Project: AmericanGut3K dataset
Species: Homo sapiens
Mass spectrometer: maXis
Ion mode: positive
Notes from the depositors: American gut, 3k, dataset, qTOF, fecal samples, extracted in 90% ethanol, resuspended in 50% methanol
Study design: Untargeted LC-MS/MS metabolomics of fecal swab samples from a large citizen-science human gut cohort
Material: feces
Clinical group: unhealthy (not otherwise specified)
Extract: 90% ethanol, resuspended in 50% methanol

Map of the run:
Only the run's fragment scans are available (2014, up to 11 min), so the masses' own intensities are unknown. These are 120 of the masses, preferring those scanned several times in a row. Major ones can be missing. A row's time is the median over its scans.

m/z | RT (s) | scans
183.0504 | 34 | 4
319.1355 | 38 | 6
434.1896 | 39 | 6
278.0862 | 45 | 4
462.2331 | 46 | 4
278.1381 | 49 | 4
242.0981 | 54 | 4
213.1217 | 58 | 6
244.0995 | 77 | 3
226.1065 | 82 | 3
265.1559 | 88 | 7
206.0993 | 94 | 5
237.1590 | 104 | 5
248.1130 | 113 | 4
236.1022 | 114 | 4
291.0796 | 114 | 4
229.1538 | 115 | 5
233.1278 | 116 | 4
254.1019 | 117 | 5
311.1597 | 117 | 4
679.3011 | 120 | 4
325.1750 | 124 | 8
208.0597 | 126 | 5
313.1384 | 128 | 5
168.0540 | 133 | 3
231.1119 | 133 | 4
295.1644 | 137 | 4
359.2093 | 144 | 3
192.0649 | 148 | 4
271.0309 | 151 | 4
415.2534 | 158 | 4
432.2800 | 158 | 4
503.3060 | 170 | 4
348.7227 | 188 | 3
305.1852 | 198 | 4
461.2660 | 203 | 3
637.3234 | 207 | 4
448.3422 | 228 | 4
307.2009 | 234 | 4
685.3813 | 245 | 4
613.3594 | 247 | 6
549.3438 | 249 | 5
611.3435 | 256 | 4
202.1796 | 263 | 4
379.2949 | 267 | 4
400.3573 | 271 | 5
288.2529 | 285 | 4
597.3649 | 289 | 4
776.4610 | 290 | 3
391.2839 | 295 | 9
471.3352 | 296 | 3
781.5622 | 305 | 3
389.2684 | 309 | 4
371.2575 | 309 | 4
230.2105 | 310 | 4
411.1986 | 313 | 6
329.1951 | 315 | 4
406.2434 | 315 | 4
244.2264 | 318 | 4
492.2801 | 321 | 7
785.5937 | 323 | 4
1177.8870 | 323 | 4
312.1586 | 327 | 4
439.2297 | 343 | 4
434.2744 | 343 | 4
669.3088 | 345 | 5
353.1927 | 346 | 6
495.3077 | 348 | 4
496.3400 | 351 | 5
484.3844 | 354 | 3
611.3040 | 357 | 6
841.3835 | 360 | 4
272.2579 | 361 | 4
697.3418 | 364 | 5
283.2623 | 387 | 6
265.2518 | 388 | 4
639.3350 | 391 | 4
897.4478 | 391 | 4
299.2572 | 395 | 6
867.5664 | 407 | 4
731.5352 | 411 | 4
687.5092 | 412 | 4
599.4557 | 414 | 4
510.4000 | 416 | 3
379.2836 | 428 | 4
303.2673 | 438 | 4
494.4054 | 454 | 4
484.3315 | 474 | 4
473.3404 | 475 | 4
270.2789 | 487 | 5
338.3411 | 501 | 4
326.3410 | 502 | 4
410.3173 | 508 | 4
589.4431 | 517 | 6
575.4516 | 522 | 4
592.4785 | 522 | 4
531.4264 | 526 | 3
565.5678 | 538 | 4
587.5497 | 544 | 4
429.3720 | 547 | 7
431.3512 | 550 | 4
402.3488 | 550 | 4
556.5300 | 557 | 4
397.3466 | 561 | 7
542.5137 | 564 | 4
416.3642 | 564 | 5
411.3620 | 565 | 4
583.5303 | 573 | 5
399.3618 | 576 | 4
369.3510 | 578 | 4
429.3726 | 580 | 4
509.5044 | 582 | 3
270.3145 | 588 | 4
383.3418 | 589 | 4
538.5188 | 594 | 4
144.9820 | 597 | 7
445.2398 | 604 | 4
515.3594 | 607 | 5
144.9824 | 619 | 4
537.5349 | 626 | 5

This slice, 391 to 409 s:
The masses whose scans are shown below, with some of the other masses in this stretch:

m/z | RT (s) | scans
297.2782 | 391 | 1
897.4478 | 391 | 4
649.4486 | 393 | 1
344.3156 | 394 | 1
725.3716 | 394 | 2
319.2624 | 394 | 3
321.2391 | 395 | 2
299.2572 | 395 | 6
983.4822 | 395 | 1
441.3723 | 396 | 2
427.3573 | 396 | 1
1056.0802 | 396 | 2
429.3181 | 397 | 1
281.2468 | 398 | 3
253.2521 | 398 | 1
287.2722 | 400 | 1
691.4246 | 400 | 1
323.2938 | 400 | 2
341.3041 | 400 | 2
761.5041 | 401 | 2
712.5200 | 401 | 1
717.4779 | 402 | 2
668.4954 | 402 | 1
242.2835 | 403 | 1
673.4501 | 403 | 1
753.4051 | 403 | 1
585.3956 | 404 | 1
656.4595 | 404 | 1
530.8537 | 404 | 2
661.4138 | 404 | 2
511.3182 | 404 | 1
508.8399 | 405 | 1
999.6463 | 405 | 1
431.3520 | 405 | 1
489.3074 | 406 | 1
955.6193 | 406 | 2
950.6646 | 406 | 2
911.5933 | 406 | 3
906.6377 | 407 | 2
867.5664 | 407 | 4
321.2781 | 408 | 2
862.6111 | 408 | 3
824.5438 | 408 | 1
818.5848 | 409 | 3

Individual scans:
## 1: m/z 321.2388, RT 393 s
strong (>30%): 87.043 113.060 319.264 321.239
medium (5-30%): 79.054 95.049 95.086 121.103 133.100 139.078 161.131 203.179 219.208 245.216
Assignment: Ion formula probably C18H34NaO3+. This scan alone may not settle the call.
Annotated peaks:
- 79.054 C6H7+
- 87.043 C4H7O2+
- 95.049 C6H7O+
- 95.086 C7H11+
- 113.060 C6H9O2+
- 133.100 C10H13+
- 203.179 C15H23+
- 321.239 precursor

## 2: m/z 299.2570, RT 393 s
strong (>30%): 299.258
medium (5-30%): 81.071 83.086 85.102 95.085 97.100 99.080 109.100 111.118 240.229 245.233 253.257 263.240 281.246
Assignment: Ion formula C18H35O3+; adduct and structure open.

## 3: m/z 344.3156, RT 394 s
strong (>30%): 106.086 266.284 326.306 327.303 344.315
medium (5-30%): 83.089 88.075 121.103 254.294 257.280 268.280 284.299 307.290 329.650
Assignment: Tentatively the lipid Cer 20:0;O2 (C20H41NO3, [M+H]+).
Annotated peaks:
- 88.075 C4H10NO+
- 106.086 C4H12NO2+
- 266.284 C18H36N+
- 326.306 C20H40NO2+
- 344.315 precursor

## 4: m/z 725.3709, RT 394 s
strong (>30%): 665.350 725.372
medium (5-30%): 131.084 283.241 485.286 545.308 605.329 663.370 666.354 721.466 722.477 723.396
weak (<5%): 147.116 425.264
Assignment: Ion formula probably C35H58NaO14+. This scan alone may not settle the call.
Annotated peaks:
- 131.084 C10H11+
- 147.116 C11H15+
- 425.264 C25H38NaO4+
- 485.286 C27H42NaO6+
- 545.308 C29H46NaO8+
- 663.370 C34H56NaO11+
- 725.372 precursor

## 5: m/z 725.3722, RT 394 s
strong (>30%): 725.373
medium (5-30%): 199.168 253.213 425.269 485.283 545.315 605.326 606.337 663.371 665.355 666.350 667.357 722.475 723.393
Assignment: Ion formula probably C35H58NaO14+. This scan alone may not settle the call.
Annotated peaks:
- 199.168 C12H23O2+
- 253.213 C14H30NaO2+
- 485.283 C27H42NaO6+
- 545.315 C24H49O13+
- 663.371 C34H56NaO11+
- 665.355 C35H53O12+
- 725.373 precursor

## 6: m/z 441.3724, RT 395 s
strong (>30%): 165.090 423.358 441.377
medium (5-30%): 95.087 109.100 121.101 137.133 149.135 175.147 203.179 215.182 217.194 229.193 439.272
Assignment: Small ions: 137.133 C10H17+, 121.101 C9H13+. No confident formula. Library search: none.

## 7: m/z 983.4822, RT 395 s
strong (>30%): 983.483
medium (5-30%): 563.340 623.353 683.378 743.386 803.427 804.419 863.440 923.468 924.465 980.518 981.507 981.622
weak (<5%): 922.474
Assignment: Ion formula probably C47H76NaO20+. This scan alone may not settle the call.
Annotated peaks:
- 623.353 C35H52NaO8+
- 983.483 precursor

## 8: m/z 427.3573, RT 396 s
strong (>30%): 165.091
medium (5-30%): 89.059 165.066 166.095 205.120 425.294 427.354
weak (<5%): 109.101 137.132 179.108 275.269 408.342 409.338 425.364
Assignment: Ion C29H47O2+, likely [M+H]+ of C29H46O2; structure open. Likely class: Prenol lipids.
Annotated peaks:
- 165.091 C10H13O2+
- 205.120 C13H17O2+
- 427.354 precursor
Chance of each structure for C29H46O2 [M+H]+:
- CC(C)=CCCC(C)=CCCC(C)CCCC1(C)CCc2c(C)c(O)c(C)c(C)c2O1: 0.16
- not listed: 0.84

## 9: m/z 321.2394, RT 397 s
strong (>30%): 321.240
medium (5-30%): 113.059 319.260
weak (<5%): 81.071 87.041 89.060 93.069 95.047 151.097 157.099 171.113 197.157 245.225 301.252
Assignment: Ion formula probably C20H33O3+. This scan alone may not settle the call.

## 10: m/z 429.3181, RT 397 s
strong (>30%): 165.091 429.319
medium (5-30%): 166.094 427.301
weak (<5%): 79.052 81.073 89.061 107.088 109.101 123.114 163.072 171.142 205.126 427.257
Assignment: Ion formula probably C24H45O6+. This scan alone may not settle the call.
Annotated peaks:
- 165.091 C10H13O2+
- 429.319 precursor

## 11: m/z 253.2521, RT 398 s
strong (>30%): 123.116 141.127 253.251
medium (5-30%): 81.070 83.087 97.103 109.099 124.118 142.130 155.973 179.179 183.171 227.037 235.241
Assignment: Ion C17H33O+, likely [M+H]+ of C17H32O; structure open. This scan alone may not settle the call.
Annotated peaks:
- 81.070 C6H9+
- 123.116 C9H15+
- 141.127 C9H17O+
- 179.179 C13H23+
- 235.241 C17H31+
- 253.251 precursor
Chance of each structure for C17H32O [M+H]+:
- 4-(4-pentylcyclohexyl)cyclohexan-1-ol, CCCCCC1CCC(C2CCC(O)CC2)CC1: 0.16
- 9-Cycloheptadecen-1-ol, OC1CCCCCCCC=CCCCCCCC1: 0.09
- CC1CCC(C2(O)CC(C)CCC2C(C)C)CC1: 0.03
- not listed: 0.72

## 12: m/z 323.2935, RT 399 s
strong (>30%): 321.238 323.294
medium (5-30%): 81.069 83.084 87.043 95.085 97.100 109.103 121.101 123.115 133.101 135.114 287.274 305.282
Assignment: Ion formula C21H39O2+; adduct and structure open. This scan alone may not settle the call.
Annotated peaks:
- 81.069 C6H9+
- 83.084 C6H11+
- 87.043 C4H7O2+
- 95.085 C7H11+
- 97.100 C7H13+
- 121.101 C9H13+
- 123.115 C9H15+
- 133.101 C10H13+
- 287.274 C21H35+
- 305.282 C21H37O+
- 323.294 precursor

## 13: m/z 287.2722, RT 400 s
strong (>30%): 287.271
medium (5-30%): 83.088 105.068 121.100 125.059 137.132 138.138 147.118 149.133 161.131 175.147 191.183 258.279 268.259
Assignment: Ion formula probably C21H35+.

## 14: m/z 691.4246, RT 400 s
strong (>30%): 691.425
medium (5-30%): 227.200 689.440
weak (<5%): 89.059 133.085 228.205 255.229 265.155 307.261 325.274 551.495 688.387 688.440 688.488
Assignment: Ion formula probably C33H64NaO13+. Another ion of the same compound would help confirm this.

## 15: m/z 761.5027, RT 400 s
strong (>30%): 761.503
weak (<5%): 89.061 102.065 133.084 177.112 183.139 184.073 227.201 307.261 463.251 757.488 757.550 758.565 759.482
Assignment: Small ions: 89.061 C4H9O2+. Often a marker: 89.061 (polyethylene glycol unit); isomers are possible. No confident formula. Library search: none.

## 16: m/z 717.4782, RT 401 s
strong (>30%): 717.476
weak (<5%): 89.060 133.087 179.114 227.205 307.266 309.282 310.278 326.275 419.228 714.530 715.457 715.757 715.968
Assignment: Ion formula probably C38H69O12+. This scan alone may not settle the call.

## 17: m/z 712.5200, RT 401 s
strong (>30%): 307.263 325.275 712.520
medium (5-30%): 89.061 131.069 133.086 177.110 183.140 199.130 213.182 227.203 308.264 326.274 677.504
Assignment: Ion formula probably C36H74NO12+.
Annotated peaks:
- 89.061 C4H9O2+
- 131.069 C6H11O3+
- 133.086 C6H13O3+
- 177.110 C8H17O4+
- 307.263 C20H35O2+
- 712.520 precursor

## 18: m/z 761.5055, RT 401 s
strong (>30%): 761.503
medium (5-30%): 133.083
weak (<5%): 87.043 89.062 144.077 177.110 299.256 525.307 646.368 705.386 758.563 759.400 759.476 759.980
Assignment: Small ions: 87.043 C4H7O2+. No confident formula. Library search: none.

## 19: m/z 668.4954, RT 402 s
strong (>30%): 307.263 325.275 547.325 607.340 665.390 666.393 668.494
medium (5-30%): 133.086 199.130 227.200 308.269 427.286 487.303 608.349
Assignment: Ion formula probably C34H70NO11+. The call may need more than this one scan.
Annotated peaks:
- 133.086 C6H13O3+
- 227.200 C14H27O2+
- 307.263 C20H35O2+
- 427.286 C20H43O9+
- 668.494 precursor

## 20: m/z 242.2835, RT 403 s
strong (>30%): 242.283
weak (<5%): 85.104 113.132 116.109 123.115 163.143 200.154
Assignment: Ion formula C16H36N+; adduct and structure open.

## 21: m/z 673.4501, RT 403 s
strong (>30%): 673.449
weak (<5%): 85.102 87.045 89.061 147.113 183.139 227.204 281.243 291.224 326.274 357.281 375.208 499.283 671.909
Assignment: Ion formula probably C36H65O11+. This scan alone may not settle the call.

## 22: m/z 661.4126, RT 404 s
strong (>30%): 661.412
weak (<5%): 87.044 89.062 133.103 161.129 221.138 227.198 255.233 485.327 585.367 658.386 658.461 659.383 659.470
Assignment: Ion formula probably C34H61O12+. This scan alone may not settle the call.

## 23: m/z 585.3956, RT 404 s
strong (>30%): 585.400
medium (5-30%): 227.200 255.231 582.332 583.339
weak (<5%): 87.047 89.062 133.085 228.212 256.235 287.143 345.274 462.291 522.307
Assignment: Ion formula probably C30H58NaO9+. The call may need more than this one scan.

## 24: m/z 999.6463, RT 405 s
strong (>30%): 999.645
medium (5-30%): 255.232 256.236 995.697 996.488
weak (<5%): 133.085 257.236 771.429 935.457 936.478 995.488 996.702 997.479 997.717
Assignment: Ion formula probably C48H96NaO19+. Another ion of the same compound would help confirm this.

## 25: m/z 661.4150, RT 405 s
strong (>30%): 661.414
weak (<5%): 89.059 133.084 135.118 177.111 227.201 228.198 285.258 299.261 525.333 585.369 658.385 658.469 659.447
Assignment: Ion formula probably C34H61O12+. This scan alone may not settle the call.

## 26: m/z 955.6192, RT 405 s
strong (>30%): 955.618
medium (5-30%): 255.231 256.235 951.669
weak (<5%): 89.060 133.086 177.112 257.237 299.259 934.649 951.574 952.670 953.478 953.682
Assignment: Ion formula C46H92NaO18+; adduct and structure open. Another ion of the same compound would help confirm this.

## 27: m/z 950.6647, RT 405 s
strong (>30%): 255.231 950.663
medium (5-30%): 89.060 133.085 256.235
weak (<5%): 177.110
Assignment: Likely CCCCCCCCCCCCCC(=O)OCCOCCOCCOCCOCCOCCOCCOCCOCCOCCOCCOCCOCCOCCOCCOCCO or a close isomer (C46H92O18, [M+NH4]+).
Annotated peaks:
- 89.060 C4H9O2+
- 133.085 C6H13O3+
- 255.231 C16H31O2+
- 950.663 precursor

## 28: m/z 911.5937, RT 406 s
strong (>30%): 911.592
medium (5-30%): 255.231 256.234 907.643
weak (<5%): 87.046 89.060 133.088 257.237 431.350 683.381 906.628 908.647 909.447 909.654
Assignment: Likely CCCCCCCCCCCCCC(=O)OCCOCCOCCOCCOCCOCCOCCOCCOCCOCCOCCOCCOCCOCCOCCO or a close isomer (C44H88O17, [M+Na]+).

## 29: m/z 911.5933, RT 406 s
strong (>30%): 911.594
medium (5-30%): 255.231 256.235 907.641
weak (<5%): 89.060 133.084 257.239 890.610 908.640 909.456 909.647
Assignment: Likely CCCCCCCCCCCCCC(=O)OCCOCCOCCOCCOCCOCCOCCOCCOCCOCCOCCOCCOCCOCCOCCO or a close isomer (C44H88O17, [M+Na]+).

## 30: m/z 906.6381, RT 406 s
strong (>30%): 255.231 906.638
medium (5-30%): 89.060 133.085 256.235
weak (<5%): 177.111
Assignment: Appears at about the same time as scan 28, and the two masses fit one molecule, C44H88O17, as [M+Na]+ there and [M+NH4]+ here. Likely CCCCCCCCCCCCCC(=O)OCCOCCOCCOCCOCCOCCOCCOCCOCCOCCOCCOCCOCCOCCOCCO or a close isomer (C44H88O17, [M+NH4]+). Likely class: Fatty Acyls.
Annotated peaks:
- 89.060 C4H9O2+
- 133.085 C6H13O3+
- 255.231 C16H31O2+
- 906.638 precursor

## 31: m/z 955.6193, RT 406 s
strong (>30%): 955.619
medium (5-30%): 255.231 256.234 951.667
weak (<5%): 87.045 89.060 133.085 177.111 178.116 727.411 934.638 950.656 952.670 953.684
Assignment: Elutes with scan 27, and together they fit one molecule, C46H92O18, as [M+NH4]+ there and [M+Na]+ here. That would make the ion C46H92NaO18+.

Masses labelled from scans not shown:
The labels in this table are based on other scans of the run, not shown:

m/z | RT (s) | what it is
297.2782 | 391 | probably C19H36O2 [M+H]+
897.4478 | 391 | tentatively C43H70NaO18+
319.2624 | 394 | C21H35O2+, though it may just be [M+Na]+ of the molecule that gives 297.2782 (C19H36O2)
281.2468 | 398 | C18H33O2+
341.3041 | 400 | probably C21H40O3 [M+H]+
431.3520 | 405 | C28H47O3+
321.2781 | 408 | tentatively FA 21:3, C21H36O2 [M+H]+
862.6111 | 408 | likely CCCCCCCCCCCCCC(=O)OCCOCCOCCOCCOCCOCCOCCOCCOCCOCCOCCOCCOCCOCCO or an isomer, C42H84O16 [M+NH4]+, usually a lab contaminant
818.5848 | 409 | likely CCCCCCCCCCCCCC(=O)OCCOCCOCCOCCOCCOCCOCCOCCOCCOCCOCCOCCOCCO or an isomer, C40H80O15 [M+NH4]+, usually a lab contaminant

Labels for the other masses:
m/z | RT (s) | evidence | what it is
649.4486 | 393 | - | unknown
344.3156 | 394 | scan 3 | tentatively Cer 20:0;O2, C20H41NO3 [M+H]+
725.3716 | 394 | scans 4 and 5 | tentatively C35H58NaO14+
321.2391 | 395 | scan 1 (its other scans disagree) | tentatively C18H34NaO3+
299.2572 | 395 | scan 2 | probably C18H35O3+
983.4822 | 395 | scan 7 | tentatively C47H76NaO20+
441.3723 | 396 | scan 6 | unknown
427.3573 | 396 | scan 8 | probably C29H46O2 [M+H]+
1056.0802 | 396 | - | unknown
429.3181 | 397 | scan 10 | tentatively C24H45O6+
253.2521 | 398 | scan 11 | probably C17H32O [M+H]+
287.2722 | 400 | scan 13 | tentatively C21H35+
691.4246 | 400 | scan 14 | tentatively C33H64NaO13+
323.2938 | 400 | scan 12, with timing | probably [M+H-H2O]+ of the molecule that gives 341.3041 (C21H40O3)
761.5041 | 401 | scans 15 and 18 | unknown
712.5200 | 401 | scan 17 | tentatively C36H74NO12+
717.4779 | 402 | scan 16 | tentatively C38H69O12+
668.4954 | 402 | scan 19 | tentatively C34H70NO11+
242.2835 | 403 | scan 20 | probably C16H36N+
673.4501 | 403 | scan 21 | tentatively C36H65O11+
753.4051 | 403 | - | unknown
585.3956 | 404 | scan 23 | tentatively C30H58NaO9+
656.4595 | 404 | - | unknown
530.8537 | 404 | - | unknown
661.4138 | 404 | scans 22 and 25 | tentatively C34H61O12+
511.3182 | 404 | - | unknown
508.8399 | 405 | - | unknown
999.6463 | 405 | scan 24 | tentatively C48H96NaO19+
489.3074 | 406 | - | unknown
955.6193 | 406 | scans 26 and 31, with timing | probably [M+Na]+ of the molecule that gives 950.6646 (C46H92O18), usually a lab contaminant
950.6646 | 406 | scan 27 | likely CCCCCCCCCCCCCC(=O)OCCOCCOCCOCCOCCOCCOCCOCCOCCOCCOCCOCCOCCOCCOCCOCCO or an isomer, C46H92O18 [M+NH4]+, usually a lab contaminant
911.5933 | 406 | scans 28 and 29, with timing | probably [M+Na]+ of the molecule that gives 906.6377 (C44H88O17), usually a lab contaminant
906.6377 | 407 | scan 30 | likely CCCCCCCCCCCCCC(=O)OCCOCCOCCOCCOCCOCCOCCOCCOCCOCCOCCOCCOCCOCCOCCO or an isomer, C44H88O17 [M+NH4]+, usually a lab contaminant
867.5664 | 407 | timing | probably [M+Na]+ of the molecule that gives 862.6111 (C42H84O16), usually a lab contaminant
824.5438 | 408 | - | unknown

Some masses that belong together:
- At 400 s, 2 masses probably come from one molecule, C21H40O3: 341.3041 [M+H]+ and 323.2938 [M+H-H2O]+.
- At 406 s, 2 masses probably come from one molecule, likely CCCCCCCCCCCCCC(=O)OCCOCCOCCOCCOCCOCCOCCOCCOCCOCCOCCOCCOCCOCCOCCOCCO or an isomer (C46H92O18), usually a lab contaminant: 950.6646 [M+NH4]+ and 955.6193 [M+Na]+.
- At 407 s, 2 masses probably come from one molecule, likely CCCCCCCCCCCCCC(=O)OCCOCCOCCOCCOCCOCCOCCOCCOCCOCCOCCOCCOCCOCCOCCO or an isomer (C44H88O17), usually a lab contaminant: 906.6377 [M+NH4]+ and 911.5933 [M+Na]+.
- At 408 s, 2 masses probably come from one molecule, likely CCCCCCCCCCCCCC(=O)OCCOCCOCCOCCOCCOCCOCCOCCOCCOCCOCCOCCOCCOCCO or an isomer (C42H84O16), usually a lab contaminant: 862.6111 [M+NH4]+ and 867.5664 [M+Na]+.